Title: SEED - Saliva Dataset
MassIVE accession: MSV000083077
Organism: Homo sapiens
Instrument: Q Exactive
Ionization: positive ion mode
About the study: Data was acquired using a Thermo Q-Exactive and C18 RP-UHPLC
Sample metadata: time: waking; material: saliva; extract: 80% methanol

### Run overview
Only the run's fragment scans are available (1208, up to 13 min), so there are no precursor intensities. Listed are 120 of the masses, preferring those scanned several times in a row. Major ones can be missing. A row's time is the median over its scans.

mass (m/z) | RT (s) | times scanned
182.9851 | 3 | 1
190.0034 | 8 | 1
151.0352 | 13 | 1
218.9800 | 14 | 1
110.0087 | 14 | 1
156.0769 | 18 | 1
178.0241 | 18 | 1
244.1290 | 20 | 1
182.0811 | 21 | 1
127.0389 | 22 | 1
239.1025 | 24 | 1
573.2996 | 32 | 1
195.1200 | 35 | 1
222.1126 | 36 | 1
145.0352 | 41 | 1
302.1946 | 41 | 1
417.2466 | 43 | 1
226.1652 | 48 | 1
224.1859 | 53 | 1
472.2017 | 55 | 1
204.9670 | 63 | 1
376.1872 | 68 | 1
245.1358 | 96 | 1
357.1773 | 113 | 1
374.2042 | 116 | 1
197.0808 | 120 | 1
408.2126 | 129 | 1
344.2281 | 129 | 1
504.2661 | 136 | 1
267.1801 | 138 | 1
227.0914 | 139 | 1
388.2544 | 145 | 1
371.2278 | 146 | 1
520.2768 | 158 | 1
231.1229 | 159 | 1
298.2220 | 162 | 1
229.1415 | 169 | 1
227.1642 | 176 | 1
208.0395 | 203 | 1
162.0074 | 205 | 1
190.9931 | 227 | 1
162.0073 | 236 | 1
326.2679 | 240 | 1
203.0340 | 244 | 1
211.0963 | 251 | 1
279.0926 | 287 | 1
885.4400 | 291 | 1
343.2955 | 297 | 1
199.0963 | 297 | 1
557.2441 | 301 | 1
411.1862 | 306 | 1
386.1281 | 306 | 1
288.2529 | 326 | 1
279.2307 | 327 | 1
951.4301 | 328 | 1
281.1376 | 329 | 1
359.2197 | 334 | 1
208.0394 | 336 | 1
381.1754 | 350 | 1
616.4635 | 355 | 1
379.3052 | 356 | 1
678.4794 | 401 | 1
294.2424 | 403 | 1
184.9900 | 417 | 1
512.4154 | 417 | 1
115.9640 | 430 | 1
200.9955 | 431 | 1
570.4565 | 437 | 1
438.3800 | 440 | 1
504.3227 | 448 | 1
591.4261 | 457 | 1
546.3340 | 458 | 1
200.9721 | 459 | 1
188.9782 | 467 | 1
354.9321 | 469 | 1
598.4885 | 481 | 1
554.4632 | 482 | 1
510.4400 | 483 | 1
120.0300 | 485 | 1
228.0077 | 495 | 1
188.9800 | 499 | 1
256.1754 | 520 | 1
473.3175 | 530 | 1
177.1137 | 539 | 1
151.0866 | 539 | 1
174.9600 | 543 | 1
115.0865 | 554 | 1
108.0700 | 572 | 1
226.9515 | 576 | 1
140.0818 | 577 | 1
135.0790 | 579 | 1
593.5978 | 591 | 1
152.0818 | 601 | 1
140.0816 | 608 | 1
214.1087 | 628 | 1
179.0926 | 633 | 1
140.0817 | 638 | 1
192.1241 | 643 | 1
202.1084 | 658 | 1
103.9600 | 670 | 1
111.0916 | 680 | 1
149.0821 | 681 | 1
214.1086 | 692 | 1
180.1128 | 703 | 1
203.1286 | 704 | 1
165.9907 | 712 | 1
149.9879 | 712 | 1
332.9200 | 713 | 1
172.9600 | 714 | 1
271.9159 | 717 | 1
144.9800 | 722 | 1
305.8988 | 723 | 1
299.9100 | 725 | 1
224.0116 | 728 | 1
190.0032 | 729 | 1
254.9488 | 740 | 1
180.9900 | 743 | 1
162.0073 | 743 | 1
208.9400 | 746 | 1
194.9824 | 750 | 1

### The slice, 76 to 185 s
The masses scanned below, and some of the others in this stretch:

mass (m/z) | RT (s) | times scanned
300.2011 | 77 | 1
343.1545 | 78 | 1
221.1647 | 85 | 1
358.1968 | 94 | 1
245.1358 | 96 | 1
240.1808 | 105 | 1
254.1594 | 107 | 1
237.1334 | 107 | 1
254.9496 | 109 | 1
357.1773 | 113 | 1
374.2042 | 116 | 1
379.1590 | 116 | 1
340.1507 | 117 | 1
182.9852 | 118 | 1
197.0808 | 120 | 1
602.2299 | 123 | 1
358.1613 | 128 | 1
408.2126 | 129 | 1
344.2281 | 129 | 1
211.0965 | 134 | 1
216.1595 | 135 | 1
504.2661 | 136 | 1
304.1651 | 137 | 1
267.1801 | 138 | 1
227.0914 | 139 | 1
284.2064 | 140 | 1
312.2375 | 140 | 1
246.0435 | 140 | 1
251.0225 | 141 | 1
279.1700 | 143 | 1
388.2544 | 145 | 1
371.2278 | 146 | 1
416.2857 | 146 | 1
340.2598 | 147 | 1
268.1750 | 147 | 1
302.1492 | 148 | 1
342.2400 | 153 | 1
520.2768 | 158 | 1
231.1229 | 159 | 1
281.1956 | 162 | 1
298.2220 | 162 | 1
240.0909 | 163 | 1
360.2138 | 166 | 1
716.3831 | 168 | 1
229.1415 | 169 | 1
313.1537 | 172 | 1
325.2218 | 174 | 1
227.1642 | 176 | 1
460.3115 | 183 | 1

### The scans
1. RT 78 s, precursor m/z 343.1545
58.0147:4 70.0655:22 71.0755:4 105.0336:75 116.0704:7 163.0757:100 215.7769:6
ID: By mass alone: 116.0704 C5H10NO2+, 70.0655 C4H8N+.

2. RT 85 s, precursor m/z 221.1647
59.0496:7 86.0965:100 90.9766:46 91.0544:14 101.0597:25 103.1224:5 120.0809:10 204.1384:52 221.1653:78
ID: C13H21N2O+; most likely C13H20N2O as [M+H]+. No structure assigned.
Peak formulas, by exact mass:
- m/z 59.0496 C3H7O+
- m/z 86.0965 C5H12N+
- m/z 91.0544 C7H7+
- m/z 103.1224 C5H15N2+
- m/z 120.0809 C8H10N+
- m/z 204.1384 C13H18NO+
- m/z 221.1653 precursor
Ranked candidates for C13H20N2O [M+H]+:
- N-(5-aminopentyl)-2-phenylacetamide, NCCCCCNC(=O)Cc1ccccc1 (in silico) 0.22
- something else 0.78

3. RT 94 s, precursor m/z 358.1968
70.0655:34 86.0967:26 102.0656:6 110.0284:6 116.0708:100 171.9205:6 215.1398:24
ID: C16H28N3O6+; most likely C16H27N3O6 as [M+H]+. No structure assigned.
Peak formulas, by exact mass:
- m/z 70.0655 C4H8N+
- m/z 86.0967 C5H12N+
- m/z 102.0656 C3H8N3O+
- m/z 116.0708 C5H10NO2+
- m/z 215.1398 C10H19N2O3+
Ranked candidates for C16H27N3O6 [M+H]+:
- CCC(C)C(NC(=O)C(CO)NC(C)=O)C(=O)N1CCCC1C(=O)O (in silico) 0.12
- something else 0.88

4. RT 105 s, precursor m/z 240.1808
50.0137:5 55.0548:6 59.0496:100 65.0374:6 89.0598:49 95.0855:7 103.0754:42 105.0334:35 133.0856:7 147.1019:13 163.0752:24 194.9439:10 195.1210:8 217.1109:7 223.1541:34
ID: Best structure, with high confidence: Tetraglyme, COCCOCCOCCOCCOC (C10H22O5, [M+NH4]+).
Peak formulas, by exact mass:
- m/z 55.0548 C4H7+
- m/z 59.0496 C3H7O+
- m/z 89.0598 C4H9O2+
- m/z 95.0855 C7H11+
- m/z 103.0754 C5H11O2+
- m/z 147.1019 C7H15O3+
- m/z 223.1541 C10H23O5+
Ranked candidates for C10H22O5 [M+NH4]+:
- Tetraglyme, COCCOCCOCCOCCOC 0.93
- something else 0.07

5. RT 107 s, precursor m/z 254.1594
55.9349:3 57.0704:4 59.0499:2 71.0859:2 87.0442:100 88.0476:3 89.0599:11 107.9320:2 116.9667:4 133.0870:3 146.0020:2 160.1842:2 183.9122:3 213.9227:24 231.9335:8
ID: C10H24NO6+; most likely C10H20O6 as [M+NH4]+. No structure assigned.
Peak formulas, by exact mass:
- m/z 87.0442 C4H7O2+
- m/z 89.0599 C4H9O2+
Ranked candidates for C10H20O6 [M+NH4]+:
- O=CCOCCOCCOCCOCCO 0.15
- 2-[2-[2-(2-hydroxyethoxy)ethoxy]ethoxy]ethyl acetate, CC(=O)OCCOCCOCCOCCO (in silico) 0.03
- something else 0.82

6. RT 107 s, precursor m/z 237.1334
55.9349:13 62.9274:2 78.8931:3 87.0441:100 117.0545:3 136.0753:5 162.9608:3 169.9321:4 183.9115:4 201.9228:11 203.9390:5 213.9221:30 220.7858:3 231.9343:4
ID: Appears at about the same time as scan 5, and the two masses fit one molecule, C10H20O6, as [M+NH4]+ there and [M+H]+ here. The ion is then C10H21O6+.
Peak formulas, by exact mass:
- m/z 87.0441 C4H7O2+
Ranked candidates for C10H20O6 [M+H]+:
- 2-[2-[2-(2-hydroxyethoxy)ethoxy]ethoxy]ethyl acetate, CC(=O)OCCOCCOCCOCCO (in silico) 0.20
- something else 0.80

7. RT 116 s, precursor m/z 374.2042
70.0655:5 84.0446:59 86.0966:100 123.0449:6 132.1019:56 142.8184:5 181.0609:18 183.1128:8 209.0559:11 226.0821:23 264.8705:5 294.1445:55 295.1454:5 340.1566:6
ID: Best ion formula, uncertain: C15H28N5O6+.
Peak formulas, by exact mass:
- m/z 70.0655 C4H8N+
- m/z 84.0446 C4H6NO+
- m/z 86.0966 C5H12N+
- m/z 123.0449 C7H7O2+
- m/z 132.1019 C6H14NO2+
- m/z 181.0609 C8H9N2O3+
- m/z 183.1128 C9H15N2O2+
- m/z 226.0821 C9H12N3O4+
- m/z 294.1445 C14H20N3O4+
Ranked candidates for C15H27N5O6 [M+H]+:
- Gln-Asn-Ile, CCC(C)C(NC(=O)C(CC(N)=O)NC(=O)C(N)CCC(N)=O)C(=O)O 0.09
- Gln-Ile-Asn, CCC(C)C(NC(=O)C(N)CCC(N)=O)C(=O)NC(CC(N)=O)C(=O)O 0.07
- something else 0.84

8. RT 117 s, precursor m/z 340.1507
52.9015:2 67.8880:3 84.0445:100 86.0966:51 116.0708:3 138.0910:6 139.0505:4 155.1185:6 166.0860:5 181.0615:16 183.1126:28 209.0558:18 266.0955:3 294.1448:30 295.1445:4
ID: Best ion formula, uncertain: C15H22N3O6+.
Peak formulas, by exact mass:
- m/z 84.0445 C4H6NO+
- m/z 86.0966 C5H12N+
- m/z 138.0910 C8H12NO+
- m/z 155.1185 C8H15N2O+
- m/z 166.0860 C9H12NO2+
- m/z 181.0615 C8H9N2O3+
- m/z 183.1126 C9H15N2O2+
- m/z 209.0558 C9H9N2O4+
- m/z 294.1448 C14H20N3O4+

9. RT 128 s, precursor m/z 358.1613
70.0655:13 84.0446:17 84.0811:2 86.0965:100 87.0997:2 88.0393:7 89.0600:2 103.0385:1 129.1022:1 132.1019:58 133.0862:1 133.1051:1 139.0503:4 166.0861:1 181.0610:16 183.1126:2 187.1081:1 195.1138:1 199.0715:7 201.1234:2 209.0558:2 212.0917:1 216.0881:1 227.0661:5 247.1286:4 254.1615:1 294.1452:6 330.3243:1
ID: C15H24N3O7+; most likely C15H23N3O7 as [M+H]+. No structure assigned.
Peak formulas, by exact mass:
- m/z 70.0655 C4H8N+
- m/z 84.0446 C4H6NO+
- m/z 86.0965 C5H12N+
- m/z 88.0393 C3H6NO2+
- m/z 132.1019 C6H14NO2+
- m/z 181.0610 C8H9N2O3+
- m/z 199.0715 C8H11N2O4+
- m/z 227.0661 C9H11N2O5+
- m/z 294.1452 C14H20N3O4+
Ranked candidates for C15H23N3O7 [M+H]+:
- CCC(C)C(NC(=O)C(CC(=O)O)NC(=O)C1CCC(=O)N1)C(=O)O (in silico) 0.14
- something else 0.86

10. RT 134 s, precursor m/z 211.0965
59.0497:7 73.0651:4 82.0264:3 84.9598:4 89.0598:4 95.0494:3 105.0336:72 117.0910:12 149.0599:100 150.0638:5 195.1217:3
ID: C11H15O4+; most likely C11H14O4 as [M+H]+. No structure assigned.
Peak formulas, by exact mass:
- m/z 59.0497 C3H7O+
- m/z 73.0651 C4H9O+
- m/z 89.0598 C4H9O2+
- m/z 105.0336 C7H5O+
- m/z 149.0599 C9H9O2+
Ranked candidates for C11H14O4 [M+H]+:
- 2-(2-Hydroxyethoxy)ethyl benzoate, O=C(OCCOCCO)c1ccccc1 0.58
- something else 0.42

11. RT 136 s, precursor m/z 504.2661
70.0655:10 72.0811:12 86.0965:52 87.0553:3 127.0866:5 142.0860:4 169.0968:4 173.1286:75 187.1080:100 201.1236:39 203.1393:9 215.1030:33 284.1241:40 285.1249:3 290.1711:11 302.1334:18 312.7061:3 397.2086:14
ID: C21H38N5O9+; most likely C21H37N5O9 as [M+H]+. No structure assigned.
Peak formulas, by exact mass:
- m/z 70.0655 C4H8N+
- m/z 72.0811 C4H10N+
- m/z 86.0965 C5H12N+
- m/z 127.0866 C6H11N2O+
- m/z 142.0860 C7H12NO2+
- m/z 173.1286 C8H17N2O2+
- m/z 187.1080 C8H15N2O3+
- m/z 201.1236 C9H17N2O3+
- m/z 203.1393 C9H19N2O3+
- m/z 215.1030 C9H15N2O4+
- m/z 284.1241 C12H18N3O5+
- m/z 290.1711 C12H24N3O5+
- m/z 302.1334 C12H20N3O6+
- m/z 397.2086 C18H29N4O6+

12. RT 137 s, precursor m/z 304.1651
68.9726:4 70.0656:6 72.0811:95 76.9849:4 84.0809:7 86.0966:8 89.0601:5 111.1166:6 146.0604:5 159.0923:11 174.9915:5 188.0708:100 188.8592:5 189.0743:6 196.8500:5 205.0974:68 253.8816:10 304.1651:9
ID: Level 3: C16H21N3O3 | [M+H]+ | Val-trp or isomer | c1[nH]c2ccccc2c1CC(NC(=O)C(N)C(C)C)C(=O)O.
Peak formulas, by exact mass:
- m/z 70.0656 C4H8N+
- m/z 72.0811 C4H10N+
- m/z 84.0809 C5H10N+
- m/z 86.0966 C5H12N+
- m/z 146.0604 C9H8NO+
- m/z 159.0923 C10H11N2+
- m/z 188.0708 C11H10NO2+
- m/z 205.0974 C11H13N2O2+
- m/z 304.1651 precursor

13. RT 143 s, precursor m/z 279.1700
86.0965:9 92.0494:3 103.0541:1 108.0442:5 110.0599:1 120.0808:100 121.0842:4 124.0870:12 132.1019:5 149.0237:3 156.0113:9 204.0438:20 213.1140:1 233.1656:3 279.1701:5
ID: C15H23N2O3+; most likely C15H22N2O3 as [M+H]+. No structure assigned.
Peak formulas, by exact mass:
- m/z 86.0965 C5H12N+
- m/z 108.0442 C6H6NO+
- m/z 120.0808 C8H10N+
- m/z 132.1019 C6H14NO2+
- m/z 279.1701 precursor
Ranked candidates for C15H22N2O3 [M+H]+:
- H-Phe-Leu-OH, CC(C)CC(NC(=O)C(N)Cc1ccccc1)C(=O)O 0.06
- Phenylalanylisoleucine, CCC(C)C(NC(=O)C(N)Cc1ccccc1)C(=O)O 0.04
- something else 0.90

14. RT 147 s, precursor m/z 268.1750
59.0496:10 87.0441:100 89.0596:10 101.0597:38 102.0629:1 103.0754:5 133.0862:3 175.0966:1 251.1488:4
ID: Best ion formula, uncertain: C11H26NO6+.
Peak formulas, by exact mass:
- m/z 59.0496 C3H7O+
- m/z 87.0441 C4H7O2+
- m/z 89.0596 C4H9O2+
- m/z 101.0597 C5H9O2+
- m/z 103.0754 C5H11O2+

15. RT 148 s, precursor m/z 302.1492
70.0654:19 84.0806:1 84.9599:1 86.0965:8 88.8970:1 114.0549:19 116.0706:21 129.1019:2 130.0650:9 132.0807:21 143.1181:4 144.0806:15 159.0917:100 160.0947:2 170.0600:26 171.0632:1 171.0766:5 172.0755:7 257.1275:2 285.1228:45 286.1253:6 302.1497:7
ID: Formula C16H19N3O3, ion [M+H]+. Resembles trp-pro (NC(Cc1c[nH]c2ccccc12)C(=O)N1CCCC1C(=O)O) but not peak for peak; possibly an isomer.
Peak formulas, by exact mass:
- m/z 132.0807 C9H10N+
- m/z 144.0806 C10H10N+
- m/z 159.0917 C10H11N2+
- m/z 170.0600 C11H8NO+
- m/z 257.1275 C15H17N2O2+
- m/z 285.1228 C16H17N2O3+
- m/z 302.1497 precursor

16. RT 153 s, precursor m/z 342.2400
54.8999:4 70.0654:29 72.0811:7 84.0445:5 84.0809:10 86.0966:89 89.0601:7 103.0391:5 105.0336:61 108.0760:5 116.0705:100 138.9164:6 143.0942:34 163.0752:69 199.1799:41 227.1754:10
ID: Tentatively Ile-Ile-Pro, CCC(C)C(N)C(=O)NC(C(=O)N1CCCC1C(=O)O)C(C)CC or a related isomer (C17H31N3O4, [M+H]+).
Peak formulas, by exact mass:
- m/z 70.0654 C4H8N+
- m/z 72.0811 C4H10N+
- m/z 84.0445 C4H6NO+
- m/z 84.0809 C5H10N+
- m/z 86.0966 C5H12N+
- m/z 103.0391 C4H7O3+
- m/z 105.0336 C7H5O+
- m/z 116.0705 C5H10NO2+
- m/z 163.0752 C10H11O2+
- m/z 199.1799 C11H23N2O+
- m/z 227.1754 C12H23N2O2+
Ranked candidates for C17H31N3O4 [M+H]+:
- Ile-Ile-Pro, CCC(C)C(N)C(=O)NC(C(=O)N1CCCC1C(=O)O)C(C)CC 0.06
- Ile-Leu-Pro, CCC(C)C(N)C(=O)NC(CC(C)C)C(=O)N1CCCC1C(=O)O 0.04
- something else 0.90

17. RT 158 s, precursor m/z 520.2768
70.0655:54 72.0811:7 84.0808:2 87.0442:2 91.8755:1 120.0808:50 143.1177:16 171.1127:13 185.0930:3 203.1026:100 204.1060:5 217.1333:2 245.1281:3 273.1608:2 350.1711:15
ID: C25H38N5O7+; most likely C25H37N5O7 as [M+H]+. No structure assigned. Likely class: Polypeptides.
Peak formulas, by exact mass:
- m/z 70.0655 C4H8N+
- m/z 72.0811 C4H10N+
- m/z 120.0808 C8H10N+
- m/z 143.1177 C7H15N2O+
- m/z 171.1127 C8H15N2O2+
- m/z 203.1026 C8H15N2O4+
- m/z 350.1711 C17H24N3O5+
Ranked candidates for C25H37N5O7 [M+H]+:
- CC(N)C(=O)NC(C(=O)NC(Cc1ccccc1)C(=O)N1CCCC1C(=O)NC(CO)C(=O)O)C(C)C (in silico) 0.14
- something else 0.86

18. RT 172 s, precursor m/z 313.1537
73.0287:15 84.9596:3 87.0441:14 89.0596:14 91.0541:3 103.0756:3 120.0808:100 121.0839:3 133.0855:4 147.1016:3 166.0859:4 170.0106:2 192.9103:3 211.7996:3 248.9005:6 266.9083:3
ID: Tentative: Phe-Phe (C18H20N2O3, [M+H]+), NC(Cc1ccccc1)C(=O)NC(Cc1ccccc1)C(=O)O, or a close isomer.
Peak formulas, by exact mass:
- m/z 120.0808 C8H10N+
- m/z 166.0859 C9H12NO2+

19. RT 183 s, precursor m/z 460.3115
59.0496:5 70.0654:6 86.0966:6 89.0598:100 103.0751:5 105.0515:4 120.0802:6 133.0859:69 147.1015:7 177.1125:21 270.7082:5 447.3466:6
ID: C20H46NO10+; most likely C20H42O10 as [M+NH4]+. No structure assigned.
Peak formulas, by exact mass:
- m/z 59.0496 C3H7O+
- m/z 89.0598 C4H9O2+
- m/z 103.0751 C5H11O2+
- m/z 133.0859 C6H13O3+
- m/z 147.1015 C7H15O3+
- m/z 177.1125 C8H17O4+
Ranked candidates for C20H42O10 [M+NH4]+:
- CC(O)COC(C)COCCOCCOCCOCCOCCOCCOCCO (in silico) 0.09
- CC(CO)OCC(C)OCCOCCOCCOCCOCCOCCOCCO (in silico) 0.06
- something else 0.85

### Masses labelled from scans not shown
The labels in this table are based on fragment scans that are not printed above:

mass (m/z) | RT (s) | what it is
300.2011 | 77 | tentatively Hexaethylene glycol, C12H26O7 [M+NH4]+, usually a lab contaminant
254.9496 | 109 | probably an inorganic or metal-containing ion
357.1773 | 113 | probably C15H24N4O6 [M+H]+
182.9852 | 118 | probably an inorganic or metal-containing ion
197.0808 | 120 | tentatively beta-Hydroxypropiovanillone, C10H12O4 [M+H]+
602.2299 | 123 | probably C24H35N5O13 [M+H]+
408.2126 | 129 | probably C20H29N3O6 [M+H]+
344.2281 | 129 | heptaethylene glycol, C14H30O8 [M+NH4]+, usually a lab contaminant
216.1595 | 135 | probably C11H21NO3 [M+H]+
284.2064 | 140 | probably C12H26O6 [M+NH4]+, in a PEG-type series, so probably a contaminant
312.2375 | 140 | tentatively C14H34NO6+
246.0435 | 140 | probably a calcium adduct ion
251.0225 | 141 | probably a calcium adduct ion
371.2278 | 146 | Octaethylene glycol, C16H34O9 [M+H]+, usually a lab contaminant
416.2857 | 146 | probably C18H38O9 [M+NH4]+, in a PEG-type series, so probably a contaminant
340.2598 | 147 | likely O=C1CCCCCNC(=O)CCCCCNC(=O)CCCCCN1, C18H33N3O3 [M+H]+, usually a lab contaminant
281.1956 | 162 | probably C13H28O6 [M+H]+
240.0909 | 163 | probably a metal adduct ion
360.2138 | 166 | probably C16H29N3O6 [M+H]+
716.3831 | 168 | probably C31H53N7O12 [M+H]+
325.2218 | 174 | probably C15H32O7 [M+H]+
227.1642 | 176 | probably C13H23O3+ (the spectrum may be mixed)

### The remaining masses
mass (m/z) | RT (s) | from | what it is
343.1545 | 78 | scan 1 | unlabelled
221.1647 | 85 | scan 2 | probably C13H20N2O [M+H]+
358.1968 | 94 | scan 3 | probably C16H27N3O6 [M+H]+
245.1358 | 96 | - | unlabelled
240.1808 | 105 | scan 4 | Tetraglyme, C10H22O5 [M+NH4]+, usually a lab contaminant
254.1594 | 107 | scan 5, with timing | probably [M+NH4]+ of the molecule that gives 237.1334 (C10H20O6)
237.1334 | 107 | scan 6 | probably C10H20O6 [M+H]+
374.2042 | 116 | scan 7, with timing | probably [M+NH4]+ of the molecule that gives 357.1773 (C15H24N4O6)
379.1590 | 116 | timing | probably [M+Na]+ of the molecule that gives 357.1773 (C15H24N4O6)
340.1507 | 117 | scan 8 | tentatively C15H22N3O6+
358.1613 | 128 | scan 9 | probably C15H23N3O7 [M+H]+
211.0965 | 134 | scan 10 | probably C11H14O4 [M+H]+
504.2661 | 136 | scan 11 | probably C21H37N5O9 [M+H]+
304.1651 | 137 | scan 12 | tentatively Val-trp or an isomer, C16H21N3O3 [M+H]+
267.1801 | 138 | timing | probably [M+H]+ of the molecule that gives 284.2064 (C12H26O6), in a PEG-type series, so probably a contaminant
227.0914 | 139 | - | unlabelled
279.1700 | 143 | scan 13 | probably C15H22N2O3 [M+H]+
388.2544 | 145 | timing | probably [M+NH4]+ of the molecule that gives 371.2278 (Octaethylene glycol), usually a lab contaminant
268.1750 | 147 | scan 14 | tentatively C11H26NO6+
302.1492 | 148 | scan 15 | tentatively trp-pro or an isomer, C16H19N3O3 [M+H]+
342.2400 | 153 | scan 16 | tentatively Ile-Ile-Pro or an isomer, C17H31N3O4 [M+H]+
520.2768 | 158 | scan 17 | probably C25H37N5O7 [M+H]+
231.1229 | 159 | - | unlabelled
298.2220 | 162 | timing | probably [M+NH4]+ of the molecule that gives 281.1956 (C13H28O6)
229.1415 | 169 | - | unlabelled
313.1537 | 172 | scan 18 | tentatively Phe-Phe or an isomer, C18H20N2O3 [M+H]+
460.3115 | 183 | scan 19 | probably C20H42O10 [M+NH4]+, in a PEG-type series, so probably a contaminant

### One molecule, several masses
- At 107 s, 2 masses probably come from one molecule, C10H20O6: 237.1334 [M+H]+ and 254.1594 [M+NH4]+.
- At 113 s, 3 masses probably come from one molecule, C15H24N4O6: 357.1773 [M+H]+, 379.1590 [M+Na]+ and 374.2042 [M+NH4]+.
- At 140 s, 2 masses probably come from one molecule, C12H26O6, in a PEG-type series, so probably a contaminant: 284.2064 [M+NH4]+ and 267.1801 [M+H]+.
- At 146 s, 2 masses probably come from one molecule, Octaethylene glycol (C16H34O9), usually a lab contaminant: 371.2278 [M+H]+ and 388.2544 [M+NH4]+.
- At 162 s, 2 masses probably come from one molecule, C13H28O6: 281.1956 [M+H]+ and 298.2220 [M+NH4]+.